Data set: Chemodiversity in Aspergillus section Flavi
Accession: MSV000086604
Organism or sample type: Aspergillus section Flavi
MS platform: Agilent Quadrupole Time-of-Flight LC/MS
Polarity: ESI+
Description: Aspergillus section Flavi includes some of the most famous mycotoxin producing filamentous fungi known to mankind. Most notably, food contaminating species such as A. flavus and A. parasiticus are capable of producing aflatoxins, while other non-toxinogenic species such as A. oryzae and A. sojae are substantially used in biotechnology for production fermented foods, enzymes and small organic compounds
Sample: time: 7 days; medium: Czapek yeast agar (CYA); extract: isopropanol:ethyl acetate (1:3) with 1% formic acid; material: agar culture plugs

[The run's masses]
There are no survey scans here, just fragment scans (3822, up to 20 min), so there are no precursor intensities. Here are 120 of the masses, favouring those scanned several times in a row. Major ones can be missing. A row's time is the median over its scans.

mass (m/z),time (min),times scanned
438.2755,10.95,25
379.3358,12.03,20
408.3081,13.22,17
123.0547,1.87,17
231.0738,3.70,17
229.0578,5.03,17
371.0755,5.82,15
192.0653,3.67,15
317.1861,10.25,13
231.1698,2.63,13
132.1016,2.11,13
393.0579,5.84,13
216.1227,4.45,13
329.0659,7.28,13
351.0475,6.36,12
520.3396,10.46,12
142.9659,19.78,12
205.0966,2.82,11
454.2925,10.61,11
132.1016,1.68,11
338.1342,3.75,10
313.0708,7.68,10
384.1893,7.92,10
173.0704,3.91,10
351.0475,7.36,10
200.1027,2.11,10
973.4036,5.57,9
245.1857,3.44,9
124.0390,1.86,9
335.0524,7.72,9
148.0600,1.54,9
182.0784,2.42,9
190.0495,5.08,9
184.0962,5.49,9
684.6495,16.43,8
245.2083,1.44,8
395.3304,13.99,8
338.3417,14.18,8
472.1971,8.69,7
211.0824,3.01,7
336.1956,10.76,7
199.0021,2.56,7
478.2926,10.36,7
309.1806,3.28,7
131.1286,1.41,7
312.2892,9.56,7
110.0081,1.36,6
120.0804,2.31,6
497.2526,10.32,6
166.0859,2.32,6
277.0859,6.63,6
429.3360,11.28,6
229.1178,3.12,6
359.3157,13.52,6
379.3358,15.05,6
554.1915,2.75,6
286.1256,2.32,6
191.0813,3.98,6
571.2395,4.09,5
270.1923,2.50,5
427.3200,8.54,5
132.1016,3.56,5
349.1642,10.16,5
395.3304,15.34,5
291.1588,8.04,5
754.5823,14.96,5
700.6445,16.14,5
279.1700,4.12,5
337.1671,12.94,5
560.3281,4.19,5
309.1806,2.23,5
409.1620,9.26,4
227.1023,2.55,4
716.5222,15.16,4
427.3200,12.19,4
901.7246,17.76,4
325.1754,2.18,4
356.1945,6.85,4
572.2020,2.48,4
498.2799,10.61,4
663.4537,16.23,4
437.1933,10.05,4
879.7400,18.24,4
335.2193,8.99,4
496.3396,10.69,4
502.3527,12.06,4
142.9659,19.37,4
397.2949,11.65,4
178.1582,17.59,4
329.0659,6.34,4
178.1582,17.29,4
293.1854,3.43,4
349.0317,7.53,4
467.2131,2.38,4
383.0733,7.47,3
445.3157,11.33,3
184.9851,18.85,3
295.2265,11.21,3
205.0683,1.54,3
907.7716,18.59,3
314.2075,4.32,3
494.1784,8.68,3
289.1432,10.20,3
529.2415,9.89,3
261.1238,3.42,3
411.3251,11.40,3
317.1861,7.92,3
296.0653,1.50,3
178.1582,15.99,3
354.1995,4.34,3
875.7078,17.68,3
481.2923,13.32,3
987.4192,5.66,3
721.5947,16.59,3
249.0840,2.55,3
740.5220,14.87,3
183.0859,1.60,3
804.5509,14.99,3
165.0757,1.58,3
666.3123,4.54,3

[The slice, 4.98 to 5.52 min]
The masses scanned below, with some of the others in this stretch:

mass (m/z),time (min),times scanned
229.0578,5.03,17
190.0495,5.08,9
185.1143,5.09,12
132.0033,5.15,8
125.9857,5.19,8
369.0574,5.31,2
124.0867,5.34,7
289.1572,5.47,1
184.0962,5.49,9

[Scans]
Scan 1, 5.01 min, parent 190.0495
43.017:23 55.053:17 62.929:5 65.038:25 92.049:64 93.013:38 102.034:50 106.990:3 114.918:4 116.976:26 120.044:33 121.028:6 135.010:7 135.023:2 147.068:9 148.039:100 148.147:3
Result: Assigned ions: 148.039 C8H6NO2+, 120.044 C7H6NO+, 102.034 C7H4N+, 92.049 C6H6N+, 65.038 C5H5+, 43.017 C2H3O+. C10H8NO3+; most likely C10H7NO3 as [M+H]+. No structure assigned. (p = 0.93).
Chance of each structure for C10H7NO3 [M+H]+:
1-Acetylisatin, CC(=O)N1C(=O)C(=O)c2ccccc21: 0.33
other: 0.67

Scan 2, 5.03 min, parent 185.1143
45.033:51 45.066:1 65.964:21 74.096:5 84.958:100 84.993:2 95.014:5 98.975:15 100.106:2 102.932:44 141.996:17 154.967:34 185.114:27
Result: Likely inorganic or metal-containing ion. A better scan would help confirm this. (p = 0.78)

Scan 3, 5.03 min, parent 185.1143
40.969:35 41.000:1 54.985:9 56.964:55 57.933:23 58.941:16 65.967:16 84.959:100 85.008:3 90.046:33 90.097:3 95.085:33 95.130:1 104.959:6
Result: Likely inorganic or metal-containing ion. A better scan would help confirm this. (p = 0.78)

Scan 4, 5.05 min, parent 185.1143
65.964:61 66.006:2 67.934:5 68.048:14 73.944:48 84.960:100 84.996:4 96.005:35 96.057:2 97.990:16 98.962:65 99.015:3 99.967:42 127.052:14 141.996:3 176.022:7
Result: Likely inorganic or metal-containing ion. A better scan would help confirm this. (p = 0.78)

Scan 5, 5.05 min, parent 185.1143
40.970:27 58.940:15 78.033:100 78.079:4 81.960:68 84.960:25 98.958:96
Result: Likely inorganic or metal-containing ion. A better scan would help confirm this. (p = 0.78)

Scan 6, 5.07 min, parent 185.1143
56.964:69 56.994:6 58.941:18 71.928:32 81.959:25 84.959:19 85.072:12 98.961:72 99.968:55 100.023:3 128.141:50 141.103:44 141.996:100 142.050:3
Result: Likely inorganic or metal-containing ion. A better scan would help confirm this. (p = 0.78)

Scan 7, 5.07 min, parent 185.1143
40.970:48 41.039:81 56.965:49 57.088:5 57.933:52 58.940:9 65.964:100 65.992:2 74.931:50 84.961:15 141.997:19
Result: Likely inorganic or metal-containing ion. A better scan would help confirm this. (p = 0.78)

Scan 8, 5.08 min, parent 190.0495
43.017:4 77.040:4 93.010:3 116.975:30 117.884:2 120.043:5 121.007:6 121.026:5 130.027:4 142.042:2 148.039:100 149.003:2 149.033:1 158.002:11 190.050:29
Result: Mass differences fit C2H2O to 148.039. Fragment formulas: 148.039 C8H6NO2+, 120.043 C7H6NO+, 43.017 C2H3O+. Likely 1-Acetylisatin, CC(=O)N1C(=O)C(=O)c2ccccc21 (C10H7NO3, [M+H]+). (p = 0.74). Likely class: Indoles and derivatives.
Chance of each structure for C10H7NO3 [M+H]+:
1-Acetylisatin, CC(=O)N1C(=O)C(=O)c2ccccc21: 0.74
other: 0.26

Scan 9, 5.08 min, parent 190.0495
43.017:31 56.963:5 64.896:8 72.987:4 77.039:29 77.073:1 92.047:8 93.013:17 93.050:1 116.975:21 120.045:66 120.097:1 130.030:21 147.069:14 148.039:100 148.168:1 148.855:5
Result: Mass differences fit C2H2O to 148.039. Peaks explained: 148.039 C8H6NO2+, 120.045 C7H6NO+, 43.017 C2H3O+. Likely 1-Acetylisatin, CC(=O)N1C(=O)C(=O)c2ccccc21 (C10H7NO3, [M+H]+). (p = 0.74).
Chance of each structure:
1-Acetylisatin, CC(=O)N1C(=O)C(=O)c2ccccc21 as [M+H]+: 0.74
2-(acetylcarbamoyl)benzoic acid, CC(=O)NC(=O)c1ccccc1C(=O)O as [M+H-H2O]+: 0.04
other: 0.22

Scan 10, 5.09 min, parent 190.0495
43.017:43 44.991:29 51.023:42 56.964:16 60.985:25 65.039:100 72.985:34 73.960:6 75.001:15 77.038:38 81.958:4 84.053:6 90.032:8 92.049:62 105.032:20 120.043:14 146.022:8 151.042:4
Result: Assigned product ions: 92.049 C6H6N+, 65.039 C5H5+, 51.023 C4H3+. C10H8NO3+; most likely C10H7NO3 as [M+H]+. No structure assigned. (p = 0.84)

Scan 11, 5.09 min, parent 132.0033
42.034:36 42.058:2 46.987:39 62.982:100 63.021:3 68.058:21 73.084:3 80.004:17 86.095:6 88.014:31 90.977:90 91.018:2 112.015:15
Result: Likely inorganic or metal-containing ion. (p = 0.80)

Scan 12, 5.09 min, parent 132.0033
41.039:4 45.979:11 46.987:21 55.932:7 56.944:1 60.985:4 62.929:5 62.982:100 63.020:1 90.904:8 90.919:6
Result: Likely inorganic or metal-containing ion. (p = 0.80)

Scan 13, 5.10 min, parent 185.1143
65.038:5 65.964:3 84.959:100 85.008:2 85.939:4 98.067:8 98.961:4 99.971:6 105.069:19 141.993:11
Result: Likely inorganic or metal-containing ion. A better scan would help confirm this. (p = 0.78)

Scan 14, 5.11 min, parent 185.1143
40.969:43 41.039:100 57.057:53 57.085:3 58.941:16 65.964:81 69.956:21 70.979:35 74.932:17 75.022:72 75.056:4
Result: Ion formula probably C8H18NaO3+. This ion alone may not settle the call. Some main peaks are unassigned, so the spectrum may be mixed.

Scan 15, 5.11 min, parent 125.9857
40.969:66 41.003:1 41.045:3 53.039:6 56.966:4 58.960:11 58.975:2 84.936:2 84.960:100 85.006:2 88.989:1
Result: Likely inorganic or metal-containing ion. (p = 0.80)

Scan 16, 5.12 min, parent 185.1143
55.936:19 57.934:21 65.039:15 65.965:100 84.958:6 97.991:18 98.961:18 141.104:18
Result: Likely inorganic or metal-containing ion. A better scan would help confirm this. (p = 0.78)

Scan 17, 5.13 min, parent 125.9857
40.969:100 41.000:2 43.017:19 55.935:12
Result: Likely inorganic or metal-containing ion. (p = 0.80)

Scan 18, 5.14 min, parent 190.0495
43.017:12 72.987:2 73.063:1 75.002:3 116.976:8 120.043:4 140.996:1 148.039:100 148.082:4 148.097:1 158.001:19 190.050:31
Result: Mass differences fit C2H2O to 148.039. Peaks explained: 148.039 C8H6NO2+, 43.017 C2H3O+. Likely 1-Acetylisatin, CC(=O)N1C(=O)C(=O)c2ccccc21 (C10H7NO3, [M+H]+). (p = 0.74). Likely class: Indoles and derivatives.
Chance of each structure for C10H7NO3 [M+H]+:
1-Acetylisatin, CC(=O)N1C(=O)C(=O)c2ccccc21: 0.74
other: 0.26

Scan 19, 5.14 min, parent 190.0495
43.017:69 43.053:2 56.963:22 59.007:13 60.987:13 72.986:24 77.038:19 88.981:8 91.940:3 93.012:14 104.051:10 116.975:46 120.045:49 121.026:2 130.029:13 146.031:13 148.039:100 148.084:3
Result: Mass differences fit C2H2O to 148.039, C2H4O2 to 130.029. Assigned product ions: 148.039 C8H6NO2+, 43.017 C2H3O+. Likely 1-Acetylisatin, CC(=O)N1C(=O)C(=O)c2ccccc21 (C10H7NO3, [M+H]+). (p = 0.74).
Chance of each structure:
1-Acetylisatin, CC(=O)N1C(=O)C(=O)c2ccccc21 as [M+H]+: 0.74
2-(acetylcarbamoyl)benzoic acid, CC(=O)NC(=O)c1ccccc1C(=O)O as [M+H-H2O]+: 0.04
other: 0.22

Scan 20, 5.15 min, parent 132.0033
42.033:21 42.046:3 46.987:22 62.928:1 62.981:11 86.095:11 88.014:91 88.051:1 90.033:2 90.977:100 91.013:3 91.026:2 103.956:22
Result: Likely inorganic or metal-containing ion. A better scan would help confirm this. (p = 0.78)

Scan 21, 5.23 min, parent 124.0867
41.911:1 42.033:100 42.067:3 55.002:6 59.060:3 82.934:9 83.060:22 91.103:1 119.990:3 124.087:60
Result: Assigned ions: 83.060 C4H7N2+, 42.033 C2H4N+. C6H10N3+; most likely C6H9N3 as [M+H]+. No structure assigned. (p = 0.96).
Chance of each structure for C6H9N3 [M+H]+:
2,4,6-trimethyl-1,3,5-triazine, Cc1nc(C)nc(C)n1: 0.15
Cyanomethine, Cc1cc(N)nc(C)n1: 0.09
2,5-dimethylpyrimidin-4-amine, Cc1ncc(C)c(N)n1: 0.03
other: 0.73

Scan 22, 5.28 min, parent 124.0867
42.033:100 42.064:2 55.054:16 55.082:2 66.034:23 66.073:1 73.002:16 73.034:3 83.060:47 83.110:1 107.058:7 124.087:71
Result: Assigned ions: 83.060 C4H7N2+, 66.034 C4H4N+, 55.054 C4H7+, 42.033 C2H4N+. The ion is C6H10N3+. (p = 1.00)

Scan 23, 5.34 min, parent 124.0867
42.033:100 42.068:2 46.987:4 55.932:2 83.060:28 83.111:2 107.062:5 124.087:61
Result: Fragment formulas: 83.060 C4H7N2+, 42.033 C2H4N+. The ion is C6H10N3+. (p = 1.00)

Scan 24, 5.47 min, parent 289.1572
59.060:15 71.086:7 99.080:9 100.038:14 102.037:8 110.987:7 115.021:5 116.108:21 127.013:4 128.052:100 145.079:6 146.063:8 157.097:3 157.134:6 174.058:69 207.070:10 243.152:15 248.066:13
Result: C13H25N2O3S+; most likely C13H24N2O3S as [M+H]+. No structure assigned. (p = 0.93). Likely class: Carboxylic acids and derivatives.
Chance of each structure for C13H24N2O3S [M+H]+:
CCCCCC(=O)NCC1NC(C(=O)O)C(C)(C)S1 (in silico): 0.12
other: 0.88

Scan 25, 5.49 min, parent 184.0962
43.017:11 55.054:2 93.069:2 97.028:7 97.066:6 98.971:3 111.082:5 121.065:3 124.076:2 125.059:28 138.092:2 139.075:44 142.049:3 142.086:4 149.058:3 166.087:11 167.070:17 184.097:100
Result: Fragments: 167.070 C9H11O3+, 139.075 C8H11O2+, 125.059 C7H9O2+, 43.017 C2H3O+. The ion is C9H14NO3+. (p = 1.00)

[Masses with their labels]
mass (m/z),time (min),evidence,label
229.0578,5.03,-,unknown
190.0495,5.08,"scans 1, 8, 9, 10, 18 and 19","likely 1-Acetylisatin, C10H7NO3 [M+H]+"
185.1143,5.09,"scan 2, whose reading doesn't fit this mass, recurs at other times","unknown (perhaps background, or a peak's tail)"
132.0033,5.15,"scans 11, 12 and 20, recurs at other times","probably an inorganic or metal-containing ion (perhaps background, or a peak's tail)"
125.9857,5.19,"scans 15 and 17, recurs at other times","probably an inorganic or metal-containing ion (perhaps background, or a peak's tail)"
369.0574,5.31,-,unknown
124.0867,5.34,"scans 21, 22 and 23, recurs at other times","probably C6H9N3 [M+H]+ (perhaps background, or a peak's tail)"
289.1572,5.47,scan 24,probably C13H24N2O3S [M+H]+
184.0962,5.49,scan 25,C9H14NO3+